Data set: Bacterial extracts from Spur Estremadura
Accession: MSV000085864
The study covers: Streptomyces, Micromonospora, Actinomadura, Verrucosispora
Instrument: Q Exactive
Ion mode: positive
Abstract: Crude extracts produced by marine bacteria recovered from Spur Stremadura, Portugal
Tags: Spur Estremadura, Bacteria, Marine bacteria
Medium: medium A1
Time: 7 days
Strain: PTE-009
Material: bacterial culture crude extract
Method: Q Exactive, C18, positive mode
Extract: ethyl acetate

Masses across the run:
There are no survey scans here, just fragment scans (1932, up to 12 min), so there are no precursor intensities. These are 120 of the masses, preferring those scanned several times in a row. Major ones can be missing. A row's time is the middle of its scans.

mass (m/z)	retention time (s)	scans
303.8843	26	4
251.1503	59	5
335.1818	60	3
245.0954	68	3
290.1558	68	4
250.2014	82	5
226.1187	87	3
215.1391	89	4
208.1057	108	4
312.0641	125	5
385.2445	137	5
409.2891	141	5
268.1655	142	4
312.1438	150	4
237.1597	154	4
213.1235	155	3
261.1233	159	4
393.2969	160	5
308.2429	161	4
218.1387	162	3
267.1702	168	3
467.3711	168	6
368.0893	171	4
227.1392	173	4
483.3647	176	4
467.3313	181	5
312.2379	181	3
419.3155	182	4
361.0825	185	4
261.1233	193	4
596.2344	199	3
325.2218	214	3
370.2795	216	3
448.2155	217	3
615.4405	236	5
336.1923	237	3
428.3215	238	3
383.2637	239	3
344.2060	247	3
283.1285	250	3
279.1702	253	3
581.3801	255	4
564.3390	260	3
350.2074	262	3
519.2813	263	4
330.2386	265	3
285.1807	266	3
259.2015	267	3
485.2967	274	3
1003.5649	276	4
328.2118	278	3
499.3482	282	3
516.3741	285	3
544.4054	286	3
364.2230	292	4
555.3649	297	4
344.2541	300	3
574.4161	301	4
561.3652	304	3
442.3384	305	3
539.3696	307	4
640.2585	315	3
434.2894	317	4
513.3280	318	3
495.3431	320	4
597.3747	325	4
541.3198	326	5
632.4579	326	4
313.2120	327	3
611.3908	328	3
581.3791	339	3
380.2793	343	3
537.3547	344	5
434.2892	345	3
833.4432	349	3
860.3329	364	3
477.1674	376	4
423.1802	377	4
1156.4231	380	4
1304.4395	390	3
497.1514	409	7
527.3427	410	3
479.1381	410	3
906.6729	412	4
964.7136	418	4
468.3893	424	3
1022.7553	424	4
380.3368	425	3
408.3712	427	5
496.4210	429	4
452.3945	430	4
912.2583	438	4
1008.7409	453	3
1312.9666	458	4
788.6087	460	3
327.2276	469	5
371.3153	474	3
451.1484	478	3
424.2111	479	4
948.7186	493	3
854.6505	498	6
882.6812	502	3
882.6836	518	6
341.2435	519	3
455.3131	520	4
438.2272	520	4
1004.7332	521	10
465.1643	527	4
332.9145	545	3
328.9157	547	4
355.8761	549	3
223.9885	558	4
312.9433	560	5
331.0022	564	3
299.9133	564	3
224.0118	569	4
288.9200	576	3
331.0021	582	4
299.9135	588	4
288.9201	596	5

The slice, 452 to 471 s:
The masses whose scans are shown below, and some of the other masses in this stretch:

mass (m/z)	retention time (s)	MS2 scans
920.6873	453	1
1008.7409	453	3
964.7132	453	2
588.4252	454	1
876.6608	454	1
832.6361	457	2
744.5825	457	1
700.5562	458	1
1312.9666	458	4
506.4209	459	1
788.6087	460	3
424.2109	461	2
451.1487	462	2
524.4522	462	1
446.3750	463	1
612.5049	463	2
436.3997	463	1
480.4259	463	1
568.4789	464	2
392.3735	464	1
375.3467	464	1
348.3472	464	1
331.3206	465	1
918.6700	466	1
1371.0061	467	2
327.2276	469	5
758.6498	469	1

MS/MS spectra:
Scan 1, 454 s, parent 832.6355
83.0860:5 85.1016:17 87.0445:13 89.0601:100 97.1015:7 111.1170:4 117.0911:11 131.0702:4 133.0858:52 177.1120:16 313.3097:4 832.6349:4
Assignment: [M+NH4]+ of C42H86O14; a weak lead is CCCCCCCCCCCCCCCCOCCOCCOCCOCCOCCOCCOCCOCCOCCOCCOCCOCCOCCO or something close to it. This scan alone may not settle the call. Confidence 0.51.
Peak formulas, by exact mass: m/z 83.0860 C6H11+; m/z 85.1016 C6H13+; m/z 87.0445 C4H7O2+; m/z 89.0601 C4H9O2+; m/z 97.1015 C7H13+; m/z 117.0911 C6H13O2+; m/z 133.0858 C6H13O3+; m/z 177.1120 C8H17O4+; m/z 313.3097 C20H41O2+; m/z 832.6349 C42H90NO14+ precursor

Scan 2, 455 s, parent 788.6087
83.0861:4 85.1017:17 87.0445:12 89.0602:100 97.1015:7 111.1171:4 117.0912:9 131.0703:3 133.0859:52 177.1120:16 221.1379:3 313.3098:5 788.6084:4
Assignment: [M+NH4]+ of C40H82O13; a weak lead is CCCCCCCCCCCCCCCCOCCOCCOCCOCCOCCOCCOCCOCCOCCOCCOCCOCCO or something close to it. Confidence 0.52.
Candidates for C40H82O13 [M+NH4]+, with the chance of each: CCCCCCCCCCCCCCCCOCCOCCOCCOCCOCCOCCOCCOCCOCCOCCOCCOCCO, p=0.38; CCCCCCCCC(CCCCCC)COCCOCCOCCOCCOCCOCCOCCOCCOCCOCCOCCOCCO, p=0.05; CCCCCCCCCCCCC(CC)COCCOCCOCCOCCOCCOCCOCCOCCOCCOCCOCCOCCO, p=0.04; other, p=0.53
Peak formulas, by exact mass: m/z 83.0861 C6H11+; m/z 85.1017 C6H13+; m/z 87.0445 C4H7O2+; m/z 89.0602 C4H9O2+; m/z 97.1015 C7H13+; m/z 117.0912 C6H13O2+; m/z 133.0859 C6H13O3+; m/z 177.1120 C8H17O4+; m/z 313.3098 C20H41O2+; m/z 788.6084 C40H86NO13+ precursor

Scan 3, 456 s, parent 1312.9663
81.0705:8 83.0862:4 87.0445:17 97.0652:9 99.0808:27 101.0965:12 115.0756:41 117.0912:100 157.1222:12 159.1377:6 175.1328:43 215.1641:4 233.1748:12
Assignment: Tentatively CC(O)COC(C)COC(C)COC(C)COC(C)COC(C)COC(C)COC(C)COC(C)COC(C)COC(C)COC(C)COC(C)COC(C)COC(C)COC(C)COC(C)COC(C)COC(C)COC(C)COC(C)COC(C)CO (C66H134O23, [M+NH4]+). Confidence 0.64.
Candidates for C66H134O23 [M+NH4]+, with the chance of each: CC(O)COC(C)COC(C)COC(C)COC(C)COC(C)COC(C)COC(C)COC(C)COC(C)COC(C)COC(C)COC(C)COC(C)COC(C)COC(C)COC(C)COC(C)COC(C)COC(C)COC(C)COC(C)CO, p=0.64; other, p=0.36
Peak formulas, by exact mass: m/z 81.0705 C6H9+; m/z 87.0445 C4H7O2+; m/z 97.0652 C6H9O+; m/z 99.0808 C6H11O+; m/z 101.0965 C6H13O+; m/z 115.0756 C6H11O2+; m/z 117.0912 C6H13O2+; m/z 157.1222 C9H17O2+; m/z 159.1377 C9H19O2+; m/z 175.1328 C9H19O3+; m/z 215.1641 C12H23O3+; m/z 233.1748 C12H25O4+

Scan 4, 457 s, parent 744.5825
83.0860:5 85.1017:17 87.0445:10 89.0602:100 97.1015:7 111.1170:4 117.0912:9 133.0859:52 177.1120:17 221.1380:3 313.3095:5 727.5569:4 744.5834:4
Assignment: [M+NH4]+ of C38H78O12; a weak lead is CCCCCCCCCCCCCCCCOCCOCCOCCOCCOCCOCCOCCOCCOCCOCCOCCO or something close to it. Confidence 0.63.
Peak formulas, by exact mass: m/z 83.0860 C6H11+; m/z 85.1017 C6H13+; m/z 87.0445 C4H7O2+; m/z 89.0602 C4H9O2+; m/z 97.1015 C7H13+; m/z 111.1170 C8H15+; m/z 117.0912 C6H13O2+; m/z 133.0859 C6H13O3+; m/z 177.1120 C8H17O4+; m/z 313.3095 C20H41O2+; m/z 744.5834 C38H82NO12+ precursor

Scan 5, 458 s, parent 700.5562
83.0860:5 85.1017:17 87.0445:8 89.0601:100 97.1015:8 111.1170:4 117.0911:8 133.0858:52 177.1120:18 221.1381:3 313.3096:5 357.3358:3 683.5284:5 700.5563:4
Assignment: [M+NH4]+ of C36H74O11; a weak lead is CCCCCCCCCCCCCCCCOCCOCCOCCOCCOCCOCCOCCOCCOCCOCCO or something close to it. Confidence 0.51.
Peak formulas, by exact mass: m/z 83.0860 C6H11+; m/z 85.1017 C6H13+; m/z 87.0445 C4H7O2+; m/z 89.0601 C4H9O2+; m/z 97.1015 C7H13+; m/z 117.0911 C6H13O2+; m/z 133.0858 C6H13O3+; m/z 177.1120 C8H17O4+; m/z 313.3096 C20H41O2+; m/z 683.5284 C36H75O11+ (loss of NH3); m/z 700.5563 C36H78NO11+ precursor

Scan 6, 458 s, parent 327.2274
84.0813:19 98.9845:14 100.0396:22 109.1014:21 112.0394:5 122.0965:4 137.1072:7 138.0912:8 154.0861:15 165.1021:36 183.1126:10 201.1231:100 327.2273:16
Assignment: C17H31N2O4+; most likely C17H30N2O4 as [M+H]+. No structure assigned. Confidence 0.81.
Peak formulas, by exact mass: m/z 84.0813 C5H10N+; m/z 100.0396 C4H6NO2+; m/z 109.1014 C8H13+; m/z 112.0394 C5H6NO2+; m/z 137.1072 C8H13N2+; m/z 138.0912 C8H12NO+; m/z 154.0861 C8H12NO2+; m/z 165.1021 C9H13N2O+; m/z 183.1126 C9H15N2O2+; m/z 201.1231 C9H17N2O3+; m/z 327.2273 C17H31N2O4+ precursor

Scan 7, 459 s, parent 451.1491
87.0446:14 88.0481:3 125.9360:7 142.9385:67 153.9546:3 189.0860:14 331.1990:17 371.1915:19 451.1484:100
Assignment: Precursor loses SO3 to 371.1915. Low-mass fragments fit 87.0446 C4H7O2+. No confident formula. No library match.

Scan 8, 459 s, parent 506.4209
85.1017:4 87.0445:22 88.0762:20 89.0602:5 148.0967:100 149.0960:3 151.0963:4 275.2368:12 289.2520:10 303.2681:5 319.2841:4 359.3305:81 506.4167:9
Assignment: Tentative formulas, best first: C31H56NO4+, score 0.61. If C31H56NO4+: peaks explained: 359.3305 C25H43O+, 303.2681 C21H35O+, 289.2520 C20H33O+, 275.2368 C19H31O+, 148.0967 C6H14NO3+, 88.0762 C4H10NO+, 87.0445 C4H7O2+, 85.1017 C6H13+. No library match.

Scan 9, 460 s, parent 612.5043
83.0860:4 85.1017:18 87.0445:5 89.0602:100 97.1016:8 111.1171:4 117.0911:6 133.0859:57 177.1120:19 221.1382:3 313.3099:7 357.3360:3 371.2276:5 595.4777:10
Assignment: [M+NH4]+ of C32H66O9; a weak lead is CCCCCCCCCCCCCCCCOCCOCCOCCOCCOCCOCCOCCOCCO or something close to it. Confidence 0.54.
Peak formulas, by exact mass: m/z 83.0860 C6H11+; m/z 85.1017 C6H13+; m/z 87.0445 C4H7O2+; m/z 97.1016 C7H13+; m/z 111.1171 C8H15+; m/z 117.0911 C6H13O2+; m/z 313.3099 C20H41O2+; m/z 371.2276 C16H35O9+; m/z 595.4777 C32H67O9+ (loss of NH3)

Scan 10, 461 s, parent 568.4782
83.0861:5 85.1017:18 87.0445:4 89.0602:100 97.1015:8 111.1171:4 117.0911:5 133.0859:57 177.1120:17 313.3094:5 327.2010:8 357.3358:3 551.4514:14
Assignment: [M+NH4]+ of C30H62O8; a weak lead is CCCCCCCCCCCCCCCCOCCOCCOCCOCCOCCOCCOCCO or something close to it. Confidence 0.70.
Peak formulas, by exact mass: m/z 83.0861 C6H11+; m/z 85.1017 C6H13+; m/z 87.0445 C4H7O2+; m/z 97.1015 C7H13+; m/z 117.0911 C6H13O2+; m/z 327.2010 C14H31O8+; m/z 551.4514 C30H63O8+ (loss of NH3)

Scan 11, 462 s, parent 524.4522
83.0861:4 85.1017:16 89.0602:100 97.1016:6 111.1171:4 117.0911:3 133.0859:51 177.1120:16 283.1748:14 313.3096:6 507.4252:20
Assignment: [M+NH4]+ of C28H58O7; a weak lead is CCCCCCCCCCCCCCCCOCCOCCOCCOCCOCCOCCO or something close to it. Confidence 0.57.
Peak formulas, by exact mass: m/z 83.0861 C6H11+; m/z 85.1017 C6H13+; m/z 97.1016 C7H13+; m/z 283.1748 C12H27O7+; m/z 507.4252 C28H59O7+ (loss of NH3)

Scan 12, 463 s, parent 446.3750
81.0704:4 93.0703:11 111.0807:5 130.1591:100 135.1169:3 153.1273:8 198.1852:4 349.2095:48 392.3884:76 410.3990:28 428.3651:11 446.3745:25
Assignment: Precursor loses H2O to 428.3651, HCl to 410.3990. Low-mass fragments fit 130.1591 C8H20N+. No confident formula. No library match.

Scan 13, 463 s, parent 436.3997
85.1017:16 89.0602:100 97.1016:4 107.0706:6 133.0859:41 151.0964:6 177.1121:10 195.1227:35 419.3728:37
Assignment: [M+NH4]+ of C24H50O5; probably 2-[2-[2-(2-hexadecoxyethoxy)ethoxy]ethoxy]ethanol, CCCCCCCCCCCCCCCCOCCOCCOCCOCCO or a near isomer. Confidence 0.73.
Peak formulas, by exact mass: m/z 85.1017 C6H13+; m/z 97.1016 C7H13+; m/z 107.0706 C4H11O3+; m/z 151.0964 C6H15O4+; m/z 195.1227 C8H19O5+; m/z 419.3728 C24H51O5+ (loss of NH3)

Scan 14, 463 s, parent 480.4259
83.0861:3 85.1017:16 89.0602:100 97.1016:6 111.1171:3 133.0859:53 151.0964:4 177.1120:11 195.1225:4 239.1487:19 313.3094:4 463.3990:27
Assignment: [M+NH4]+ of C26H54O6; a weak lead is 2-[2-[2-[2-(2-hexadecoxyethoxy)ethoxy]ethoxy]ethoxy]ethanol, CCCCCCCCCCCCCCCCOCCOCCOCCOCCOCCO or something close to it. Confidence 0.69.
Peak formulas, by exact mass: m/z 85.1017 C6H13+; m/z 97.1016 C7H13+; m/z 239.1487 C10H23O6+; m/z 463.3990 C26H55O6+ (loss of NH3)

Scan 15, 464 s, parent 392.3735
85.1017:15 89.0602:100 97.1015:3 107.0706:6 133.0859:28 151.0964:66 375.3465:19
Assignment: [M+NH4]+ of C22H46O4; a weak lead is 2-[2-(2-hexadecoxyethoxy)ethoxy]ethanol, CCCCCCCCCCCCCCCCOCCOCCOCCO or something close to it. This scan alone may not settle the call. Confidence 0.66.
Peak formulas, by exact mass: m/z 85.1017 C6H13+; m/z 107.0706 C4H11O3+; m/z 151.0964 C6H15O4+; m/z 375.3465 C22H47O4+ (loss of NH3)

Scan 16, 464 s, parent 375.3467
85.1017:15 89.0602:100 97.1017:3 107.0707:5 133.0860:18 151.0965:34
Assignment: Elutes with scan 15, and together they fit one molecule, C22H46O4, as [M+NH4]+ there and [M+H]+ here. [M+H]+ of C22H46O4; probably 2-[2-(2-hexadecoxyethoxy)ethoxy]ethanol, CCCCCCCCCCCCCCCCOCCOCCOCCO or a near isomer. Confidence 0.71.
Peak formulas, by exact mass: m/z 85.1017 C6H13+; m/z 107.0707 C4H11O3+; m/z 151.0965 C6H15O4+

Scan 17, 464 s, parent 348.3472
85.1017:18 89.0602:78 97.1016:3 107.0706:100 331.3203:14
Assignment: C20H46NO3+; most likely C20H42O3 as [M+NH4]+. No structure assigned. Confidence 0.79.
Candidates for C20H42O3 [M+NH4]+, with the chance of each: 2-(2-hexadecoxyethoxy)ethanol, CCCCCCCCCCCCCCCCOCCOCCO, p=0.45; other, p=0.55
Peak formulas, by exact mass: m/z 85.1017 C6H13+; m/z 107.0706 C4H11O3+; m/z 331.3203 C20H43O3+ (loss of NH3)

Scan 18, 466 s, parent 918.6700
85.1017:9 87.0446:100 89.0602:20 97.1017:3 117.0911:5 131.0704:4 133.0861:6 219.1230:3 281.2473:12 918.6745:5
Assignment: C46H96NO16+; most likely C46H92O16 as [M+NH4]+. No structure assigned. Confidence 0.76.
Candidates for C46H92O16 [M+NH4]+, with the chance of each: CCCCCCCCCCCCCCCCCC(=O)OCCOCCOCCOCCOCCOCCOCCOCCOCCOCCOCCOCCOCCOCCO, p=0.13; CCCCCCCCCCCCCCCCOCCOCCOCCOCCOCCOCCOCCOCCOCCOCCOCCOCCOCCOCCOC(C)=O (in silico), p=0.10; other, p=0.77
Peak formulas, by exact mass: m/z 85.1017 C6H13+; m/z 87.0446 C4H7O2+; m/z 89.0602 C4H9O2+; m/z 117.0911 C6H13O2+; m/z 131.0704 C6H11O3+; m/z 133.0861 C6H13O3+; m/z 281.2473 C18H33O2+; m/z 918.6745 C46H96NO16+ precursor

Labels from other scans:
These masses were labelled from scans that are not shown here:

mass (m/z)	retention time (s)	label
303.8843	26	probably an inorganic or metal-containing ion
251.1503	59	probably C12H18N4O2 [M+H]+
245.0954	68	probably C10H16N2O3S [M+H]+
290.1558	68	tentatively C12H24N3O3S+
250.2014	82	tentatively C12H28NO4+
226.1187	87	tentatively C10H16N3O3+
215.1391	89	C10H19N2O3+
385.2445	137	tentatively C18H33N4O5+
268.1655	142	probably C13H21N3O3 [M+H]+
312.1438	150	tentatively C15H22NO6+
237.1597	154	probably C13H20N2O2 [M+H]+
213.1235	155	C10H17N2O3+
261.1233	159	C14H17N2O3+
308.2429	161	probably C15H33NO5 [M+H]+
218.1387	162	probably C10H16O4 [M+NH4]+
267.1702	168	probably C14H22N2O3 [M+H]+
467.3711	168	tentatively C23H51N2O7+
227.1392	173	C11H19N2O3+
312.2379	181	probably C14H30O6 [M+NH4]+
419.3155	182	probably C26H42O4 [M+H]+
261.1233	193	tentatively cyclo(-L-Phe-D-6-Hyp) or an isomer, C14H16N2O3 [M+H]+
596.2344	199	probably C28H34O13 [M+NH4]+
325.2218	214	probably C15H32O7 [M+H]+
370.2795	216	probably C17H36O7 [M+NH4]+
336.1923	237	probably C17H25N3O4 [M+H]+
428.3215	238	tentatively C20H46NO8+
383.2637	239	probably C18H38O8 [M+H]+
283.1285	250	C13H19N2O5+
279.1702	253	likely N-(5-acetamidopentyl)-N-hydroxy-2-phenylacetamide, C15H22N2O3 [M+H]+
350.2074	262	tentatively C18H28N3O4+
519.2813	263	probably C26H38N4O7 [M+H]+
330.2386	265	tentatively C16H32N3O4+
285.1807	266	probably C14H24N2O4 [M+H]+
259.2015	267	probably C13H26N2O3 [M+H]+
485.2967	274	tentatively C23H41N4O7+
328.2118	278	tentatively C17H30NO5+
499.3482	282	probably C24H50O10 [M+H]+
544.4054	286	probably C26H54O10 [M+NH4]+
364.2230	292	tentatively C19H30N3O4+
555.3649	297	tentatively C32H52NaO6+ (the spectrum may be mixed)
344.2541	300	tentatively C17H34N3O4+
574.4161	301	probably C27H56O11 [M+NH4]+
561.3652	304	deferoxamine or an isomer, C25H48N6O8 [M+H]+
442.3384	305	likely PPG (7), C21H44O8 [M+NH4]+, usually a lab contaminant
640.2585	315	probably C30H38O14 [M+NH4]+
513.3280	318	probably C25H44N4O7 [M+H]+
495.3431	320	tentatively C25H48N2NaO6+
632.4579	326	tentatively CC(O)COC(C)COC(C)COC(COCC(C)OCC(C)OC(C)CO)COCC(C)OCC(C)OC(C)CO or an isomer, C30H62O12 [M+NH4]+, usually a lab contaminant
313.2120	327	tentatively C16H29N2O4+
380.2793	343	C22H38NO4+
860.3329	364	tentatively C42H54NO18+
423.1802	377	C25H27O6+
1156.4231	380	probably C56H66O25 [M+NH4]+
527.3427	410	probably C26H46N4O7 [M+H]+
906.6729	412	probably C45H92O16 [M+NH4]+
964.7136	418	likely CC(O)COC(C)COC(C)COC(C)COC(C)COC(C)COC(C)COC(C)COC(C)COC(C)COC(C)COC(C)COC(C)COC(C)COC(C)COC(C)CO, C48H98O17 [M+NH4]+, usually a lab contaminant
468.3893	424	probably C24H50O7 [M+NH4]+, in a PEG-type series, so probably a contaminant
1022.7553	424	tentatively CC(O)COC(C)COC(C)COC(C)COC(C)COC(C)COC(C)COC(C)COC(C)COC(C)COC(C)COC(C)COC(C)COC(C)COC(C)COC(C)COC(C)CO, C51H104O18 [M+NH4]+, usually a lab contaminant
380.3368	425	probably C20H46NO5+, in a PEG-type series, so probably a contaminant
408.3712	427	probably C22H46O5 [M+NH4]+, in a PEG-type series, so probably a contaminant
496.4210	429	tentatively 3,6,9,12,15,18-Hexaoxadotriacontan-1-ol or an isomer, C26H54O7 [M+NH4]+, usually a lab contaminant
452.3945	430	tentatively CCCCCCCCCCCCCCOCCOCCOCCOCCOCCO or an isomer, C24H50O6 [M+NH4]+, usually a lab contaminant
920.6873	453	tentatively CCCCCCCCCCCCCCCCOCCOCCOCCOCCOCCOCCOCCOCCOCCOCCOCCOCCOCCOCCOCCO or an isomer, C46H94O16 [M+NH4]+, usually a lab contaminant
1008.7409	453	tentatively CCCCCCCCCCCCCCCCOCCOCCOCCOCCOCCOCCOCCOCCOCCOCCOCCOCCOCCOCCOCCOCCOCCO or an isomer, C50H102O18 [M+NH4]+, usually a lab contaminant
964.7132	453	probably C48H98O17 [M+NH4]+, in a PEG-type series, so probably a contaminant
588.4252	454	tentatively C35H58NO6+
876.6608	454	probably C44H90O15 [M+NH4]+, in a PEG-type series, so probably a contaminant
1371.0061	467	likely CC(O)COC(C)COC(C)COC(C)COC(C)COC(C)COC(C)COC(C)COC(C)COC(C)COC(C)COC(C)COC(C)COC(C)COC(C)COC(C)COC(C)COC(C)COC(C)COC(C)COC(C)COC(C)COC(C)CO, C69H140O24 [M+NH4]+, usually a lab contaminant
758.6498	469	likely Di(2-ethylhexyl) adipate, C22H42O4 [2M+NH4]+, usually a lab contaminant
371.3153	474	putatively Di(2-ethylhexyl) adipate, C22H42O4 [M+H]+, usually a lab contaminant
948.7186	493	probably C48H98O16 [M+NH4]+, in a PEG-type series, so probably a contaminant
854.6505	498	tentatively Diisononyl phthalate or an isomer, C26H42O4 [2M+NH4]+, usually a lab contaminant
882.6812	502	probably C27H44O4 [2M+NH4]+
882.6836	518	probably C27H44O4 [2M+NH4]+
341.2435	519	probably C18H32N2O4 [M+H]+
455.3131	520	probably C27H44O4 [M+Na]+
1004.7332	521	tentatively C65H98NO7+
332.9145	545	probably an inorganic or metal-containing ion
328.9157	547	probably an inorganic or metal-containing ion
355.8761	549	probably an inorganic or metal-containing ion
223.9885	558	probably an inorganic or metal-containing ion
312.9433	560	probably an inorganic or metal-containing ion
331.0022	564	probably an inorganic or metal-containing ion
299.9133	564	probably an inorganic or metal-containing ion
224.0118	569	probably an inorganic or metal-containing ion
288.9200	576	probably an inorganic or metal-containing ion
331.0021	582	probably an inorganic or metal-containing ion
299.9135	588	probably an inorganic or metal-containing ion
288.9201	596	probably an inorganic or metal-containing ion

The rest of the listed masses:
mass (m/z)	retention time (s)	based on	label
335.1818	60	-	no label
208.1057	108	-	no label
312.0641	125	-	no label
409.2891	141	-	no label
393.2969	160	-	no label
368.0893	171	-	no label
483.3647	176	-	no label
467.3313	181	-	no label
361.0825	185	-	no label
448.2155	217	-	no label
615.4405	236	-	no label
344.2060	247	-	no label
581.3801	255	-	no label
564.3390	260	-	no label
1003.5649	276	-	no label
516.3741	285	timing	probably [M+NH4]+ of the molecule that gives 499.3482 (C24H50O10)
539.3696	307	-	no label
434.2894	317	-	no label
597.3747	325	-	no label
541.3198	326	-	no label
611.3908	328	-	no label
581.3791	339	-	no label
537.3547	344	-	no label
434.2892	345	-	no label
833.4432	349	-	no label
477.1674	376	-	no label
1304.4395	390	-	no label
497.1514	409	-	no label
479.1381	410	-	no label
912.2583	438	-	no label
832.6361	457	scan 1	tentatively CCCCCCCCCCCCCCCCOCCOCCOCCOCCOCCOCCOCCOCCOCCOCCOCCOCCOCCO or an isomer, C42H86O14 [M+NH4]+, usually a lab contaminant
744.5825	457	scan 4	tentatively CCCCCCCCCCCCCCCCOCCOCCOCCOCCOCCOCCOCCOCCOCCOCCOCCO or an isomer, C38H78O12 [M+NH4]+, usually a lab contaminant
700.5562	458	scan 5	tentatively CCCCCCCCCCCCCCCCOCCOCCOCCOCCOCCOCCOCCOCCOCCOCCO or an isomer, C36H74O11 [M+NH4]+, usually a lab contaminant
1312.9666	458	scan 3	tentatively CC(O)COC(C)COC(C)COC(C)COC(C)COC(C)COC(C)COC(C)COC(C)COC(C)COC(C)COC(C)COC(C)COC(C)COC(C)COC(C)COC(C)COC(C)COC(C)COC(C)COC(C)COC(C)CO, C66H134O23 [M+NH4]+, usually a lab contaminant
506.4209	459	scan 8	no label
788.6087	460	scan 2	tentatively CCCCCCCCCCCCCCCCOCCOCCOCCOCCOCCOCCOCCOCCOCCOCCOCCOCCO or an isomer, C40H82O13 [M+NH4]+, usually a lab contaminant
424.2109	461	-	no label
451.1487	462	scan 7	no label
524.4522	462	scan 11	tentatively CCCCCCCCCCCCCCCCOCCOCCOCCOCCOCCOCCO or an isomer, C28H58O7 [M+NH4]+, usually a lab contaminant
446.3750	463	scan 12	no label
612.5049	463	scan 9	tentatively CCCCCCCCCCCCCCCCOCCOCCOCCOCCOCCOCCOCCOCCO or an isomer, C32H66O9 [M+NH4]+, usually a lab contaminant
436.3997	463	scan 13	likely 2-[2-[2-(2-hexadecoxyethoxy)ethoxy]ethoxy]ethanol or an isomer, C24H50O5 [M+NH4]+, usually a lab contaminant
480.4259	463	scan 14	tentatively 2-[2-[2-[2-(2-hexadecoxyethoxy)ethoxy]ethoxy]ethoxy]ethanol or an isomer, C26H54O6 [M+NH4]+, usually a lab contaminant
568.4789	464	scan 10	tentatively CCCCCCCCCCCCCCCCOCCOCCOCCOCCOCCOCCOCCO or an isomer, C30H62O8 [M+NH4]+, usually a lab contaminant
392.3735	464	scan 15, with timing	probably [M+NH4]+ of the molecule that gives 375.3467 (likely 2-[2-(2-hexadecoxyethoxy)ethoxy]ethanol or an isomer), usually a lab contaminant
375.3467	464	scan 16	likely 2-[2-(2-hexadecoxyethoxy)ethoxy]ethanol or an isomer, C22H46O4 [M+H]+, usually a lab contaminant
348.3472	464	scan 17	probably C20H42O3 [M+NH4]+, in a PEG-type series, so probably a contaminant
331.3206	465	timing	probably [M+H]+ of the molecule that gives 348.3472 (C20H42O3), in a PEG-type series, so probably a contaminant
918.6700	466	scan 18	probably C46H92O16 [M+NH4]+
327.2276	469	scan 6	probably C17H30N2O4 [M+H]+
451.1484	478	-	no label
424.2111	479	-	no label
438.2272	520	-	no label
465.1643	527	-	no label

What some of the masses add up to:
- At 282 s, 2 masses probably come from one molecule, C24H50O10: 499.3482 [M+H]+ and 516.3741 [M+NH4]+.
- At 464 s, 2 masses probably come from one molecule, likely 2-[2-(2-hexadecoxyethoxy)ethoxy]ethanol or an isomer (C22H46O4), usually a lab contaminant: 375.3467 [M+H]+ and 392.3735 [M+NH4]+.
- At 464 s, 2 masses probably come from one molecule, C20H42O3, in a PEG-type series, so probably a contaminant: 348.3472 [M+NH4]+ and 331.3206 [M+H]+.